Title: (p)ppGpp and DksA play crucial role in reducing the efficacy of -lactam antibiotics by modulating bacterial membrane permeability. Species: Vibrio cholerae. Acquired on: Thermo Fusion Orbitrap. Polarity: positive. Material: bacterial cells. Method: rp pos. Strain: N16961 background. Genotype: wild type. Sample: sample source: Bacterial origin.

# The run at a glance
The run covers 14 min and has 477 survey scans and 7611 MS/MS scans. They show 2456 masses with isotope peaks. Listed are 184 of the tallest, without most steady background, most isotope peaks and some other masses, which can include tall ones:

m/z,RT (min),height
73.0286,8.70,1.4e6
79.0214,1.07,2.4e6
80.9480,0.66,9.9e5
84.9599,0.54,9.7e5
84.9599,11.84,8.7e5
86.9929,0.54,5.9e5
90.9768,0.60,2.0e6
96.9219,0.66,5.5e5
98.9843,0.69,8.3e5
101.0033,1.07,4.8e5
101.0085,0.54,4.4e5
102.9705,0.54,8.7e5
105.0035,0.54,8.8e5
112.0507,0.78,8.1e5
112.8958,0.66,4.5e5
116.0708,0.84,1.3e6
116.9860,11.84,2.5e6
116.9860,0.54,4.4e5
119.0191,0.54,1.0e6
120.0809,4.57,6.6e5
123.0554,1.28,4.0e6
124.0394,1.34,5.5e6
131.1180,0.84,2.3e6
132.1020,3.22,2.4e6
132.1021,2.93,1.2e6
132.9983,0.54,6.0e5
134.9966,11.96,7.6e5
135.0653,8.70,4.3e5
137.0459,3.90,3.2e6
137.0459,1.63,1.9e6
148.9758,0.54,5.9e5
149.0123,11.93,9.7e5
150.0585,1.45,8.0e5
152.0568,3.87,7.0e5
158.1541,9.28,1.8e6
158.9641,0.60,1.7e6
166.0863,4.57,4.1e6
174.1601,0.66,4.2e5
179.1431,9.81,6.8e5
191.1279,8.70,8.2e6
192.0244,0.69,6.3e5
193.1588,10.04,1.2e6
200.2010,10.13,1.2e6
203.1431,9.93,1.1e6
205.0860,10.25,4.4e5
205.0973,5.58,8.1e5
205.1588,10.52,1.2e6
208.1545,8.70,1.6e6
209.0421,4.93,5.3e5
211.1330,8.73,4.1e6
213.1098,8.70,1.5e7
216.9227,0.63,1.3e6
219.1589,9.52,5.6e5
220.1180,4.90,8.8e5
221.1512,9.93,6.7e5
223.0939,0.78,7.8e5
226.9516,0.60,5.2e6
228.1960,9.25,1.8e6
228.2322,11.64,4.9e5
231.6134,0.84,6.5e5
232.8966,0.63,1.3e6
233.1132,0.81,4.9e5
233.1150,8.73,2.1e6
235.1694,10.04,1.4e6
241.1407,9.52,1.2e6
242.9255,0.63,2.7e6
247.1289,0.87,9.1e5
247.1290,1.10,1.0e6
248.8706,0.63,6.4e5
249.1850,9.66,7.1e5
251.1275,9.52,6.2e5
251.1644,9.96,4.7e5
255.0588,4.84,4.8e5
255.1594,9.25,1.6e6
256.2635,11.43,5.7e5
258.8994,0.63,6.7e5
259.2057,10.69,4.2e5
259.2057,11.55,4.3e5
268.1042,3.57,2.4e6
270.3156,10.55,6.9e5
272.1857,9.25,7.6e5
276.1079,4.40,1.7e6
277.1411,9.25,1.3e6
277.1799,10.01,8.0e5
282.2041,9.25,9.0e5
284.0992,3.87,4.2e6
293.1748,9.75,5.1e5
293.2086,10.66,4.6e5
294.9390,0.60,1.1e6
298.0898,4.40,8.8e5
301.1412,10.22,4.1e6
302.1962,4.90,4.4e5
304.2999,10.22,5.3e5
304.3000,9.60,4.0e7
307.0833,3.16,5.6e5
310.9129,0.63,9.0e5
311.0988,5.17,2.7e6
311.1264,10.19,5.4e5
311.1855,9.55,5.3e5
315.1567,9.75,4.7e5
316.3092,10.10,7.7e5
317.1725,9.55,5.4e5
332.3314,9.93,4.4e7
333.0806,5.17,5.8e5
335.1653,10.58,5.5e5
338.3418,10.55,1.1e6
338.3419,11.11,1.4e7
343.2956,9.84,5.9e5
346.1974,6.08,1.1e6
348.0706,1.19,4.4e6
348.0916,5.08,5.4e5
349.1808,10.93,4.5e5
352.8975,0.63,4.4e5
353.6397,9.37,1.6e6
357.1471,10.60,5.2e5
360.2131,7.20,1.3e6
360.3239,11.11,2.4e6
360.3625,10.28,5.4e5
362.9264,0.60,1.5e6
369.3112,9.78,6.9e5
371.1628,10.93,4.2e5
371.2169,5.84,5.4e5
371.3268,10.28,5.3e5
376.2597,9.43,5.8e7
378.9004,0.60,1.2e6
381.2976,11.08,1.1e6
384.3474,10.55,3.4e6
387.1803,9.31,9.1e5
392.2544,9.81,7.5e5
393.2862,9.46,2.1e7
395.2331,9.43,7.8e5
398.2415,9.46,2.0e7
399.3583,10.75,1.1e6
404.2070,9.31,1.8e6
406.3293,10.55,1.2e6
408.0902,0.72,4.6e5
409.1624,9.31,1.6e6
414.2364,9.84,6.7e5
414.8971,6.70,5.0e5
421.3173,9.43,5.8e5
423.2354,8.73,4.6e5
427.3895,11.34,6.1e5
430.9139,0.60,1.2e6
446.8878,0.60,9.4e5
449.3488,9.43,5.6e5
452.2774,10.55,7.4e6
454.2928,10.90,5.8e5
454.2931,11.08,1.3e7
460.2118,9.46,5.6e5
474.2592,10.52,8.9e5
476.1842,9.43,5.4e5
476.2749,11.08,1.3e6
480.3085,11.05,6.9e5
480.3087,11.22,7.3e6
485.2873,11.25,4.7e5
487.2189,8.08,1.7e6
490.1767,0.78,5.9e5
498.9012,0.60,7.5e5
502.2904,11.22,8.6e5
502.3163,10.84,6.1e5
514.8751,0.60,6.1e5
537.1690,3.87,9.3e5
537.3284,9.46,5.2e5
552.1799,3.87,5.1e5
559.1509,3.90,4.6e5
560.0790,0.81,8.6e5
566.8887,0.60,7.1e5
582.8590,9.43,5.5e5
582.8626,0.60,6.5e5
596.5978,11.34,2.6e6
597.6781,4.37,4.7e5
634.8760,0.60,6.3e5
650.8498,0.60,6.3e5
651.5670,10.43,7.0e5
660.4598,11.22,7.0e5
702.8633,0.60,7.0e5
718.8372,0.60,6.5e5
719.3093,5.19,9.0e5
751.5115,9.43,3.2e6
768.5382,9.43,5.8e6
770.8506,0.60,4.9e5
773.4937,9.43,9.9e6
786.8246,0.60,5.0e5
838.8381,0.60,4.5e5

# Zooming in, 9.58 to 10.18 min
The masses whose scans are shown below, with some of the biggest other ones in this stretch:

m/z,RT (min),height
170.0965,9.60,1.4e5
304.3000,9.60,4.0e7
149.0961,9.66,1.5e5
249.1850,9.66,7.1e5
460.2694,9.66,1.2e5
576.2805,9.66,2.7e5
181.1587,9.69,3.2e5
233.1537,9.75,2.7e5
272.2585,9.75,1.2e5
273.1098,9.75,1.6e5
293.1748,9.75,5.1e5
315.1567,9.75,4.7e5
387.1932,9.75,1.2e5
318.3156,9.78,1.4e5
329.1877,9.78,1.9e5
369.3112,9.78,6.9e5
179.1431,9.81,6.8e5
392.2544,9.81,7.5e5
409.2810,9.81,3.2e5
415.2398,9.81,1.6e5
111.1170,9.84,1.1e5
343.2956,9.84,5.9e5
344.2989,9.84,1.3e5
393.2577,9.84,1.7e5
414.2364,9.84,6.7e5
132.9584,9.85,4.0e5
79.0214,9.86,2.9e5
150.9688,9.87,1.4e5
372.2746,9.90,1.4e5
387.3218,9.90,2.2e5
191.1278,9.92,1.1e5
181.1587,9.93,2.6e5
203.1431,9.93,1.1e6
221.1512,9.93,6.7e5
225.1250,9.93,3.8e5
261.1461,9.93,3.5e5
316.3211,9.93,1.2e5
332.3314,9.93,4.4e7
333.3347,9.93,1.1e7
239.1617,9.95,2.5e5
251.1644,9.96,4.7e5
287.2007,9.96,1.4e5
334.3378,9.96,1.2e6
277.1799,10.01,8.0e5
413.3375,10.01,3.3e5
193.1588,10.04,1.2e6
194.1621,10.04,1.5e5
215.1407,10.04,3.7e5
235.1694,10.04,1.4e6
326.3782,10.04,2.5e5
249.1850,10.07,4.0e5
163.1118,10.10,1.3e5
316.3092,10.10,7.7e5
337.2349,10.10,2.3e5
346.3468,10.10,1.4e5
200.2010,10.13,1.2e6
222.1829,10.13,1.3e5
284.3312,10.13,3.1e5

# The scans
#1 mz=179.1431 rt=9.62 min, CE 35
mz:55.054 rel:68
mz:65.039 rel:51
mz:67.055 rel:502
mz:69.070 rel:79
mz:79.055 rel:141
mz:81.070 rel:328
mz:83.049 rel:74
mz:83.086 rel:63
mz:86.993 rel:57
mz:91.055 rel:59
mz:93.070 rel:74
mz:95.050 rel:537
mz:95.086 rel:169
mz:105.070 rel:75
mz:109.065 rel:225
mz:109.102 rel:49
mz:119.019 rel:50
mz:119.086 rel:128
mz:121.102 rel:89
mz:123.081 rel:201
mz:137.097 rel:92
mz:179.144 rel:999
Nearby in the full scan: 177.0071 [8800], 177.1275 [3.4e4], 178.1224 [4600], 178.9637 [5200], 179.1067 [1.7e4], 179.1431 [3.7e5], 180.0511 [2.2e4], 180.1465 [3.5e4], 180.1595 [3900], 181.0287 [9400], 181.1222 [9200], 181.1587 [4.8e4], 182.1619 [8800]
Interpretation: The ion is C12H19O+. Confidence 1.00.
Peak assignments:
  55.054 C4H7+
  65.039 C5H5+
  67.055 C5H7+
  69.070 C5H9+
  79.055 C6H7+
  81.070 C6H9+
  83.049 C5H7O+
  83.086 C6H11+
  91.055 C7H7+
  93.070 C7H9+
  95.050 C6H7O+
  95.086 C7H11+
  105.070 C8H9+
  109.065 C7H9O+
  109.102 C8H13+
  119.086 C9H11+
  121.102 C9H13+
  123.081 C8H11O+
  137.097 C9H13O+
  179.144 C12H19O+ (precursor)

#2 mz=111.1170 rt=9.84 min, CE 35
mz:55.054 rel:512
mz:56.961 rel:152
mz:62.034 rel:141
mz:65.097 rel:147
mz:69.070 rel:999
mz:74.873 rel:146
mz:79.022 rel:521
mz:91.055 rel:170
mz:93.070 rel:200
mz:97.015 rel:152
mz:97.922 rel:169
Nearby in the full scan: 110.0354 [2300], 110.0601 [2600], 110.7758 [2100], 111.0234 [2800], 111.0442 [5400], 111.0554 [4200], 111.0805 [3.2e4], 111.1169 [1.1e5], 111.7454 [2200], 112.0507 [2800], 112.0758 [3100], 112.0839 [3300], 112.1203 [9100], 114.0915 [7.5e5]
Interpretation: The ion is C8H15+. A better scan would help confirm this.

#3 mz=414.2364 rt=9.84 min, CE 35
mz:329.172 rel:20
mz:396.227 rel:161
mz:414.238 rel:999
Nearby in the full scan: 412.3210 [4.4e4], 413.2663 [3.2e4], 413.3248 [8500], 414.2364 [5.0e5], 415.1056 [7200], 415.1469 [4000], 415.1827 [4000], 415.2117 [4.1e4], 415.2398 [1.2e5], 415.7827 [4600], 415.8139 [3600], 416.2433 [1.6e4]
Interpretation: Likely formula C21H33N3O4 ([M+Na]+, ion C21H33N3NaO4+). This ion alone may not settle the call. Confidence 0.70.
Peak assignments:
  329.172 C16H24N3NaO3+•
  396.227 C21H31N3NaO3+
  414.238 C21H33N3NaO4+ (precursor)

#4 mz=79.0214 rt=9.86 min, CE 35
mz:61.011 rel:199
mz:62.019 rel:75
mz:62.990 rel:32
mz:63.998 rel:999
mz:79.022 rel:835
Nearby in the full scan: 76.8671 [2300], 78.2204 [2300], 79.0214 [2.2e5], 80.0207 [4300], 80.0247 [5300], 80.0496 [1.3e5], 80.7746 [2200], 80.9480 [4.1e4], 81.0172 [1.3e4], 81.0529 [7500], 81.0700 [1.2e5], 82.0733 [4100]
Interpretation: C2H6OS, seen as [M+H]+; assigned to Dimethyl sulfoxide, C[S+](C)[O-]. Confidence 0.90.
Chance of each structure for C2H6OS [M+H]+:
  Dimethyl sulfoxide, C[S+](C)[O-] (90%)
  none of these (10%)
Peak assignments:
  61.011 C2H5S+
  79.022 C2H7OS+ (precursor)

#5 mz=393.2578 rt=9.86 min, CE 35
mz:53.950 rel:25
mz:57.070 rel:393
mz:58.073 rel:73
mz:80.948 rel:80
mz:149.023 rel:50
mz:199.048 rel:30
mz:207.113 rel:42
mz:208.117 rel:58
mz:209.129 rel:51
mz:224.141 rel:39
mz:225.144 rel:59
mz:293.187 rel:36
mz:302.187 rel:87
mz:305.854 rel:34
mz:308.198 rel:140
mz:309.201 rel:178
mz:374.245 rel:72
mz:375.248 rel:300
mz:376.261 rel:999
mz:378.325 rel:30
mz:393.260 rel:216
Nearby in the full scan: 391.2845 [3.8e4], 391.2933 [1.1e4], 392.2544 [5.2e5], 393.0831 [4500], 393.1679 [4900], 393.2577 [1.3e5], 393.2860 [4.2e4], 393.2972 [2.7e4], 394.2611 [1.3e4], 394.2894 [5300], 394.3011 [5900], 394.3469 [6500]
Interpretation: Ion formula probably C21H34N3O4+. What was isolated is the M+1 isotope of that ion.

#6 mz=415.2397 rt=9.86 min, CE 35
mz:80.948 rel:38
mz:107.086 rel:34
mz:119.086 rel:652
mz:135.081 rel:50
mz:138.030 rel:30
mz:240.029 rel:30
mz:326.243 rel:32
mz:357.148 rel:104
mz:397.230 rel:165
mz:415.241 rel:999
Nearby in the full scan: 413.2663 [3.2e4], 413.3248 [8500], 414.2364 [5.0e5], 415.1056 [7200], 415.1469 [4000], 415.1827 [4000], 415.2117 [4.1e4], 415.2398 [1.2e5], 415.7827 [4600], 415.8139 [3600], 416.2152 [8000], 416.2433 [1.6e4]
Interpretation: Neutral losses: H2O to 397.230. Small ions: 135.081 C9H11O+, 119.086 C9H11+, 107.086 C8H11+. No formula scored well. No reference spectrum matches.

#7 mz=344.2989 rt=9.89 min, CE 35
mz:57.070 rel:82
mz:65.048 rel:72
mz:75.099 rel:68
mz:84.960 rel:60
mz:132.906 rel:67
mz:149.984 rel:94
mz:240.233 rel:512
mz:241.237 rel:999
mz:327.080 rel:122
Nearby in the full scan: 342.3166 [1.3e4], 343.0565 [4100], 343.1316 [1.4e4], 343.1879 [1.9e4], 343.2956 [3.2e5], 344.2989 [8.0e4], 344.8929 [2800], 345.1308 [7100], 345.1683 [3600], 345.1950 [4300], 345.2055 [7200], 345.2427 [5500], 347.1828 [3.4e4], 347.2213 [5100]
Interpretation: The ion is C19H39N2O3+. What was isolated is the M+1 isotope of that ion.

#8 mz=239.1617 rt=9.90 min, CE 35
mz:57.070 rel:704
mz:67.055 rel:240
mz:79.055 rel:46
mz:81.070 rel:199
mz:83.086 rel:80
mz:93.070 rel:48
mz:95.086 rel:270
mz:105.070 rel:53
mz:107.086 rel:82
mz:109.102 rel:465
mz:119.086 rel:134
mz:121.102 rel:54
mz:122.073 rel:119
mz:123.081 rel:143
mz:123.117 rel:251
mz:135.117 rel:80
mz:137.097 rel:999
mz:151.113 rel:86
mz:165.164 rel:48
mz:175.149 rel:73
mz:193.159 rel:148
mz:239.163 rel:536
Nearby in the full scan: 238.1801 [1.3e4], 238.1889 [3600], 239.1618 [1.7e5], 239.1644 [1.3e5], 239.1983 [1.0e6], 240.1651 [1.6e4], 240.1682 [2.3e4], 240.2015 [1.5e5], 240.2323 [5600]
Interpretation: Small ions: 83.086 C6H11+, 57.070 C4H9+. No formula scored well. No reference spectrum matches. The spectrum may be mixed.

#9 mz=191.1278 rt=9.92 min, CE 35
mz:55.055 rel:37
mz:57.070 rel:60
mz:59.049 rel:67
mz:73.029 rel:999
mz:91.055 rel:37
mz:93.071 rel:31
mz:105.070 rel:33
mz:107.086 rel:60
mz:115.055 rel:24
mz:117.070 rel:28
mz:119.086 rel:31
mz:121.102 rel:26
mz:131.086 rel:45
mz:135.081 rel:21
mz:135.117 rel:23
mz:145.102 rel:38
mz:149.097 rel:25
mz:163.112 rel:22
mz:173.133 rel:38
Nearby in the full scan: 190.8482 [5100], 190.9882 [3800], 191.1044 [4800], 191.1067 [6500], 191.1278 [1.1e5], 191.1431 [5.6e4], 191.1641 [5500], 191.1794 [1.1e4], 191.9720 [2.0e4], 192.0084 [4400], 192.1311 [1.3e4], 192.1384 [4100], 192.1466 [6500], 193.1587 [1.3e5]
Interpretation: Likely formula C9H18O4 ([M+H]+, ion C9H19O4+). Confidence 0.90.
Chance of each structure for C9H18O4 [M+H]+:
  2-(2-butoxyethoxy)ethyl formate, CCCCOCCOCCOC=O (25%)
  none of these (75%)
Peak assignments:
  57.070 C4H9+
  59.049 C3H7O+
  73.029 C3H5O2+
  107.086 C8H11+

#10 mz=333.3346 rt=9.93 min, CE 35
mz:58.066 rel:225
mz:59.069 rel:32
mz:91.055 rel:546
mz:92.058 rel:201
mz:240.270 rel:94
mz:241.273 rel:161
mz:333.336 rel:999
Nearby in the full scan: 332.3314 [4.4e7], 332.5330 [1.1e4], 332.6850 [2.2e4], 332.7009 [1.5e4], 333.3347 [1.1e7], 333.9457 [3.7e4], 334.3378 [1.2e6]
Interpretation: [M]+ of C23H42N; probably Benzyl-dimethyl-tetradecylammonium, CCCCCCCCCCCCCC[N+](C)(C)Cc1ccccc1 or a near isomer. What was isolated is the M+1 isotope of that ion. Confidence 0.87.

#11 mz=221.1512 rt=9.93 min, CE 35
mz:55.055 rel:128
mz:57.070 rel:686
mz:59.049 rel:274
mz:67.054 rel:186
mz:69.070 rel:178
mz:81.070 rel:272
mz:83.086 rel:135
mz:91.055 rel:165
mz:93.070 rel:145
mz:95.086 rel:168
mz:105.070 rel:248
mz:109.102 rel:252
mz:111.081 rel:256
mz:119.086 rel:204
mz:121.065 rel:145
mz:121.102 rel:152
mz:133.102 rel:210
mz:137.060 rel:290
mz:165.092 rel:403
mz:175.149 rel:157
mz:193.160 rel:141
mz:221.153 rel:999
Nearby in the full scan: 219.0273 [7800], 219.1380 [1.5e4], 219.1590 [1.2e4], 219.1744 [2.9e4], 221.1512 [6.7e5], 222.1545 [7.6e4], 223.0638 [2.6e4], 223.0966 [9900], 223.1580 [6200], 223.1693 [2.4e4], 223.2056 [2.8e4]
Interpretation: Likely formula C12H22O2 ([M+Na]+, ion C12H22NaO2+). This ion alone may not settle the call. Confidence 0.89.
Peak assignments:
  55.055 C4H7+
  57.070 C4H9+
  59.049 C3H7O+
  67.054 C5H7+
  69.070 C5H9+
  81.070 C6H9+
  83.086 C6H11+
  91.055 C7H7+
  93.070 C7H9+
  95.086 C7H11+
  105.070 C8H9+
  109.102 C8H13+
  111.081 C7H11O+
  119.086 C9H11+
  121.102 C9H13+
  133.102 C10H13+
  221.153 C12H22NaO2+ (precursor)

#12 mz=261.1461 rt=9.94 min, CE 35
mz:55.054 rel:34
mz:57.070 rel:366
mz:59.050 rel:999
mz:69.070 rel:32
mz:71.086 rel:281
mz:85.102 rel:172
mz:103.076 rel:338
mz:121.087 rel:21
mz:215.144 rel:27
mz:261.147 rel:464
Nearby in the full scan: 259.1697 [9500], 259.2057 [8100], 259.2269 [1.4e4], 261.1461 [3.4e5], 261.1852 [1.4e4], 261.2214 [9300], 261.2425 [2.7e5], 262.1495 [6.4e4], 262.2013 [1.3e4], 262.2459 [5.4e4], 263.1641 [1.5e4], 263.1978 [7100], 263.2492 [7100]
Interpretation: The ion is C14H22NaO3+. This ion alone may not settle the call. Confidence 0.93.
Peak assignments:
  57.070 C4H9+
  59.050 C3H7O+
  71.086 C5H11+
  85.102 C6H13+
  103.076 C5H11O2+
  261.147 C14H22NaO3+ (precursor)

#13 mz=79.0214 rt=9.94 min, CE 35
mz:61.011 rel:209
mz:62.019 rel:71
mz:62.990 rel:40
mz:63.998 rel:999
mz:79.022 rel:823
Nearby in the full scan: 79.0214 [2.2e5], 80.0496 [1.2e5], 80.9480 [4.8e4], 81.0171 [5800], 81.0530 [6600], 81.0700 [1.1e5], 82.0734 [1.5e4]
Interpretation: [M+H]+ of C2H6OS, probably Dimethyl sulfoxide, C[S+](C)[O-]. A better scan would help confirm this. Confidence 0.84.
Chance of each structure for C2H6OS [M+H]+:
  Dimethyl sulfoxide, C[S+](C)[O-] (84%)
  none of these (16%)
Peak assignments:
  61.011 C2H5S+
  79.022 C2H7OS+ (precursor)

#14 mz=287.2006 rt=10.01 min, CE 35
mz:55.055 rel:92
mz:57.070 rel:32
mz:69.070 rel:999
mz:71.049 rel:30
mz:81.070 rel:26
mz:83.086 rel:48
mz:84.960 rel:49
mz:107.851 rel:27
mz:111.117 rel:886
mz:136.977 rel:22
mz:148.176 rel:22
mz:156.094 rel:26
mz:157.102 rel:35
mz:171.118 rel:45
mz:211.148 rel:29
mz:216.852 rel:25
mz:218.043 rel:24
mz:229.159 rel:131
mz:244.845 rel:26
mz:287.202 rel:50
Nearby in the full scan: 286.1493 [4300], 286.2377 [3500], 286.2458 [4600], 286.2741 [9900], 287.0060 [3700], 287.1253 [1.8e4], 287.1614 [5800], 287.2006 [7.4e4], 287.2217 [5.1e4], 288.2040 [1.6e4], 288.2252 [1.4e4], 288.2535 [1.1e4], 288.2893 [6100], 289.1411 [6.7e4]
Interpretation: Ion formula probably C19H27O2+. The call may need more than this one scan. Confidence 0.84. The spectrum may be mixed.
Peak assignments:
  55.055 C4H7+
  69.070 C5H9+
  83.086 C6H11+
  111.117 C8H15+
  171.118 C13H15+
  229.159 C16H21O+
  287.202 C19H27O2+ (precursor)

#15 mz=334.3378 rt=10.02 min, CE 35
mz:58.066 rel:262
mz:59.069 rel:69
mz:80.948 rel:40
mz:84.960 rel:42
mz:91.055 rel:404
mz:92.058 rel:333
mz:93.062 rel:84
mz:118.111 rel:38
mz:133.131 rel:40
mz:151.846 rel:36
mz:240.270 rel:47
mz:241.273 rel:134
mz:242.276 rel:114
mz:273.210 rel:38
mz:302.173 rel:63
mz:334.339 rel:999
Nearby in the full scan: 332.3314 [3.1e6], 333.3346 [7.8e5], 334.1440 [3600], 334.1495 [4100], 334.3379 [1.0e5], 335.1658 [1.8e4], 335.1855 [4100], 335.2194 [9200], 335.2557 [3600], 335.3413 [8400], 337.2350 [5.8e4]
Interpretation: Small ions: 91.055 C7H7+, 58.066 C3H8N+. Commonly read as 91.055 (benzyl or tropylium), though other structures fit. No formula scored well. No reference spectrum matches.

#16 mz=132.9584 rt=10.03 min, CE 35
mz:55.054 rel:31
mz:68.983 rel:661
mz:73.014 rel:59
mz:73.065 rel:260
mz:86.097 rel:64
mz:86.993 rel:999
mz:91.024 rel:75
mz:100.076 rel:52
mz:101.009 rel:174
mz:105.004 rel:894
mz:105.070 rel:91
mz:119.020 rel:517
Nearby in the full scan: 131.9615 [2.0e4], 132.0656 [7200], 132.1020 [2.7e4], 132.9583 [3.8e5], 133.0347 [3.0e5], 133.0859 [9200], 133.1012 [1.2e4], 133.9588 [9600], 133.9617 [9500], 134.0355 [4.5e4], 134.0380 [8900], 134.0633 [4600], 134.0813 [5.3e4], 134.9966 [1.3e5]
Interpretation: No formula scored well. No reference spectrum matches.

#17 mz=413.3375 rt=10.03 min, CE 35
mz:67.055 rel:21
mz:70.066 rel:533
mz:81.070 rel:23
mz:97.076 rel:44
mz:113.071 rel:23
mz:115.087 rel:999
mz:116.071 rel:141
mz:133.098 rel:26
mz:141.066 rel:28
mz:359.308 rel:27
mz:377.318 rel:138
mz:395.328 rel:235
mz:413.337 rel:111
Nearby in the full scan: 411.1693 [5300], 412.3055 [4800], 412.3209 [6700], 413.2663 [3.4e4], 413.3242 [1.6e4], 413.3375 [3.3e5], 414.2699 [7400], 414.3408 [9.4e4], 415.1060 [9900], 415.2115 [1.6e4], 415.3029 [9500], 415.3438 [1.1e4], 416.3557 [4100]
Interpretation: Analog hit: FA 16:1 amide of ornithine | [M+H]+ | delta +44.0262 | +C2H4O. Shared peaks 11, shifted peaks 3. Ion C23H45N2O4+, neutral C23H44N2O4. Treat the relationship as a lead only.
Peak assignments:
  67.055 C5H7+
  70.066 C4H8N+
  81.070 C6H9+
  97.076 C5H9N2+
  115.087 C5H11N2O+
  116.071 C5H10NO2+
  133.098 C5H13N2O2+
  377.318 C23H41N2O2+
  395.328 C23H43N2O3+
  413.337 C23H45N2O4+ (precursor)

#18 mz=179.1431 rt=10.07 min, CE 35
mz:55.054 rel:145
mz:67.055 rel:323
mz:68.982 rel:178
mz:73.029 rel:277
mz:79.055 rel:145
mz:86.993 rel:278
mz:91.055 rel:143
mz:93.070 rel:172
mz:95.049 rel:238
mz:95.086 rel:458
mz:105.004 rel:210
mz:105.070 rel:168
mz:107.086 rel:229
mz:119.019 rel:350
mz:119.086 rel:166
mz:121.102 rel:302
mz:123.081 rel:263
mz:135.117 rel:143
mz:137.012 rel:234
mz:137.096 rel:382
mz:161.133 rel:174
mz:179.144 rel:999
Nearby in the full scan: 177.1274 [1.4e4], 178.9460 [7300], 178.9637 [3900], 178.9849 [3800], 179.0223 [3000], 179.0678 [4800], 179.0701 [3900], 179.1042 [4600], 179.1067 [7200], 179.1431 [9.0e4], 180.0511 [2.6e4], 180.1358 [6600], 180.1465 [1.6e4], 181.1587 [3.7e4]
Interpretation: Likely formula C12H18O ([M+H]+, ion C12H19O+). Confidence 0.72.
Peak assignments:
  55.054 C4H7+
  67.055 C5H7+
  79.055 C6H7+
  91.055 C7H7+
  93.070 C7H9+
  95.049 C6H7O+
  95.086 C7H11+
  105.070 C8H9+
  107.086 C8H11+
  119.086 C9H11+
  121.102 C9H13+
  123.081 C8H11O+
  135.117 C10H15+
  137.096 C9H13O+
  161.133 C12H17+
  179.144 C12H19O+ (precursor)

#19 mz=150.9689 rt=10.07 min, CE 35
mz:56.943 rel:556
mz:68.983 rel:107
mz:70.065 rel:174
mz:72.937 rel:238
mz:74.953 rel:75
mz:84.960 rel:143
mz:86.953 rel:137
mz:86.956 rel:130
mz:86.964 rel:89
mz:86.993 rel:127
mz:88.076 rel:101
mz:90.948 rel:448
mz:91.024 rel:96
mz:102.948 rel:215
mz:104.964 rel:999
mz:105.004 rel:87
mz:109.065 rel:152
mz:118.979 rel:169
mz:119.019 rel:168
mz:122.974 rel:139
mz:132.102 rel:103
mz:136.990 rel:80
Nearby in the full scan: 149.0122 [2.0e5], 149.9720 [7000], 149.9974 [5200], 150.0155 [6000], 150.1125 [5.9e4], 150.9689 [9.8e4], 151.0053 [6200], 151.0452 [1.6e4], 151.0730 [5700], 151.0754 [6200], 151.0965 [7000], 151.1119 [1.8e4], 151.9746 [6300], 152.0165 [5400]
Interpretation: Likely inorganic or metal-containing ion. Confidence 0.80.

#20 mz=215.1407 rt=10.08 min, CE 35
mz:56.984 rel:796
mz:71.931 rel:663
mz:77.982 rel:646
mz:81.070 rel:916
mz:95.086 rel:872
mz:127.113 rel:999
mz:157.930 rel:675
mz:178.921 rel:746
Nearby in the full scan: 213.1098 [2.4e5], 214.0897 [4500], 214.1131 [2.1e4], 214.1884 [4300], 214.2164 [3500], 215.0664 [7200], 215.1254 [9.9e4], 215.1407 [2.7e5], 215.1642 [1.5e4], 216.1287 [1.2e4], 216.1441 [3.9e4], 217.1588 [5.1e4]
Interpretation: The ion is C13H20NaO+. This ion alone may not settle the call.

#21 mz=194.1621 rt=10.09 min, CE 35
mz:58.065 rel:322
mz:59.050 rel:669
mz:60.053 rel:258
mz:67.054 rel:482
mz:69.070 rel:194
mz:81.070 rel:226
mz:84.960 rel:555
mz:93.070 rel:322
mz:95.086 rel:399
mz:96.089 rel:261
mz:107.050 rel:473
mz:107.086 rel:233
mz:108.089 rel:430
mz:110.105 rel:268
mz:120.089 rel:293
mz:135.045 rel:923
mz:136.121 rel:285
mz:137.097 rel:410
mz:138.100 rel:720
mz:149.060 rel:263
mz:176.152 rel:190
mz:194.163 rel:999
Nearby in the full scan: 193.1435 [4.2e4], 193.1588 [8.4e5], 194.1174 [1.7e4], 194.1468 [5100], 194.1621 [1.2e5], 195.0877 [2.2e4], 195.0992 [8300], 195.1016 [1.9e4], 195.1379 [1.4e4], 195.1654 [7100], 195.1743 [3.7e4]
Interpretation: The ion is C13H21O+. What was isolated is the M+1 isotope of that ion.

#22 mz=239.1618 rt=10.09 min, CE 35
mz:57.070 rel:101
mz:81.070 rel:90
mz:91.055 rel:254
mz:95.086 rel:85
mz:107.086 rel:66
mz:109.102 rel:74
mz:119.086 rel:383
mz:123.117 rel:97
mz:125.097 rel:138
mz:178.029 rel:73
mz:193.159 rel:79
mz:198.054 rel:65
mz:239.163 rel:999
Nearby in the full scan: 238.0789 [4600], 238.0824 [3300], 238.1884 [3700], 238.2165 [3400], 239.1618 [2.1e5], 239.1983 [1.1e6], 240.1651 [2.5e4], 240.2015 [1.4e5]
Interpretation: Small ions: 57.070 C4H9+. Tentative formulas, best first: C12H24NaO3+, score 0.22. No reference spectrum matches. The spectrum may be mixed.

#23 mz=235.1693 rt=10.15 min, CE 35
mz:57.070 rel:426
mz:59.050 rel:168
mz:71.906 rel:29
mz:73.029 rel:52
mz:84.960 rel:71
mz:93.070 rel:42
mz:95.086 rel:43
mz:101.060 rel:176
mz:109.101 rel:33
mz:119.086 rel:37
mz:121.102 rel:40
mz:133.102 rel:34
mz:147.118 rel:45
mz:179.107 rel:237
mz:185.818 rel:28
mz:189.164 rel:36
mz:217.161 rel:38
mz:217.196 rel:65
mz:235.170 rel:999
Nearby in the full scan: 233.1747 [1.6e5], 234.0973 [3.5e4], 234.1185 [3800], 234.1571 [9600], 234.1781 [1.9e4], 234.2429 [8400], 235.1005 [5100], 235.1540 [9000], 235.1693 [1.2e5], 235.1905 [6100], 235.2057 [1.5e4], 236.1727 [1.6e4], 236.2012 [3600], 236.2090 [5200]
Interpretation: The ion is C15H23O2+. A better scan would help confirm this. Confidence 0.97.
Peak assignments:
  57.070 C4H9+
  59.050 C3H7O+
  73.029 C3H5O2+
  93.070 C7H9+
  95.086 C7H11+
  101.060 C5H9O2+
  109.101 C8H13+
  119.086 C9H11+
  121.102 C9H13+
  133.102 C10H13+
  147.118 C11H15+
  179.107 C11H15O2+
  189.164 C14H21+
  217.161 C15H21O+
  235.170 C15H23O2+ (precursor)

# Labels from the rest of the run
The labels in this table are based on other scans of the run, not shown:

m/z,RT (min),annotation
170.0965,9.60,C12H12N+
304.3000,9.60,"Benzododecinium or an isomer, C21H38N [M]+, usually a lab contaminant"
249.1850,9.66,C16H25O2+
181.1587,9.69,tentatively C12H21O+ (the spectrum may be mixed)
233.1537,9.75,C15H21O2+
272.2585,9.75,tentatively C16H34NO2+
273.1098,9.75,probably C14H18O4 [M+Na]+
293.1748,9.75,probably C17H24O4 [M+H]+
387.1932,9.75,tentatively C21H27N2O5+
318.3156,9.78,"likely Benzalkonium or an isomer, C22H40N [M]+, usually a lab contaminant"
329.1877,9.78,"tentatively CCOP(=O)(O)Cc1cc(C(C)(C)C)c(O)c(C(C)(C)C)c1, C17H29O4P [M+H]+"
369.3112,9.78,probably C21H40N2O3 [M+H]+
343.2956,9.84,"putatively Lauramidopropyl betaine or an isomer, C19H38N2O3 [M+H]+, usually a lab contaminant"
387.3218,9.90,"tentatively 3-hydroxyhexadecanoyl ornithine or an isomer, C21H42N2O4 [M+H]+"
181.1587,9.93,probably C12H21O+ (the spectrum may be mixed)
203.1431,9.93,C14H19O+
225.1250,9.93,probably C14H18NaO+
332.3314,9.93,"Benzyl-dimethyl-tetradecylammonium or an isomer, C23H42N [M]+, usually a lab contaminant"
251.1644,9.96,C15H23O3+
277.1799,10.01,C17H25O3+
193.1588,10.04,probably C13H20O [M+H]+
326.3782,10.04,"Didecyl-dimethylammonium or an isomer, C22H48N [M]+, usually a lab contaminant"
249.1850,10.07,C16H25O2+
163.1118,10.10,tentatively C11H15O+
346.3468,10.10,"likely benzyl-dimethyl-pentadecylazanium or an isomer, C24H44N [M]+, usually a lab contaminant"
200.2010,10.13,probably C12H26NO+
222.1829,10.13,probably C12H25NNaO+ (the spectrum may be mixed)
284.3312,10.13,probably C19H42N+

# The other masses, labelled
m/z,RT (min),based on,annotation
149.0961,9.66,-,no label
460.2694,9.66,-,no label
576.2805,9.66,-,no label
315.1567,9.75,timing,probably [M+Na]+ of the molecule that gives 293.1748 (C17H24O4)
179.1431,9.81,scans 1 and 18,probably C12H18O [M+H]+
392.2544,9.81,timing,probably [M+H]+ of the molecule that gives 414.2364 (C21H33N3O4)
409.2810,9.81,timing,probably [M+NH4]+ of the molecule that gives 414.2364 (C21H33N3O4)
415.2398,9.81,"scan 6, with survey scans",probably an isotope peak of 414.2364
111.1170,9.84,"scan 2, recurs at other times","probably C8H15+ (perhaps background, or a peak's tail)"
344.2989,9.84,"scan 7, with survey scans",probably an isotope peak of 343.2956
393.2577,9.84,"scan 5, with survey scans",probably an isotope peak of 392.2544
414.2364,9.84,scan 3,probably C21H33N3O4 [M+Na]+
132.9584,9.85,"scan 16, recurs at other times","no label (perhaps background, or a peak's tail)"
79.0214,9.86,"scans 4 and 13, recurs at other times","Dimethyl sulfoxide, C2H6OS [M+H]+, usually a lab contaminant (perhaps background, or a peak's tail)"
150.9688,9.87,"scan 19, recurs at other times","probably an inorganic or metal-containing ion (perhaps background, or a peak's tail)"
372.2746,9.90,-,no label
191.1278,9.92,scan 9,probably C9H18O4 [M+H]+
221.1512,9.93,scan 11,probably C12H22O2 [M+Na]+
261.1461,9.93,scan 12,probably C14H22NaO3+
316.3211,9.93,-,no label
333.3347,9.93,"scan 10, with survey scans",probably an isotope peak of 332.3314
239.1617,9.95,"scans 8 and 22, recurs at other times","no label (perhaps background, or a peak's tail)"
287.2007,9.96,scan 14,tentatively C19H27O2+ (the spectrum may be mixed)
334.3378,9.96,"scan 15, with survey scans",probably an isotope peak of 332.3314
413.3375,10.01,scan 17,probably C23H44N2O4 [M+H]+
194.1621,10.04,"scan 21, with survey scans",probably an isotope peak of 193.1588
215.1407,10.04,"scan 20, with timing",probably [M+Na]+ of the molecule that gives 193.1588 (C13H20O)
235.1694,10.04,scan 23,probably C15H23O2+
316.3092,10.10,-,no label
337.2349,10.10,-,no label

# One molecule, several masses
- At 9.75 min, 2 masses probably come from one molecule, C17H24O4: 293.1748 [M+H]+ and 315.1567 [M+Na]+.
- At 9.84 min, 3 masses probably come from one molecule, C21H33N3O4: 414.2364 [M+Na]+, 392.2544 [M+H]+ and 409.2810 [M+NH4]+.
- At 10.04 min, 2 masses probably come from one molecule, C13H20O: 193.1588 [M+H]+ and 215.1407 [M+Na]+.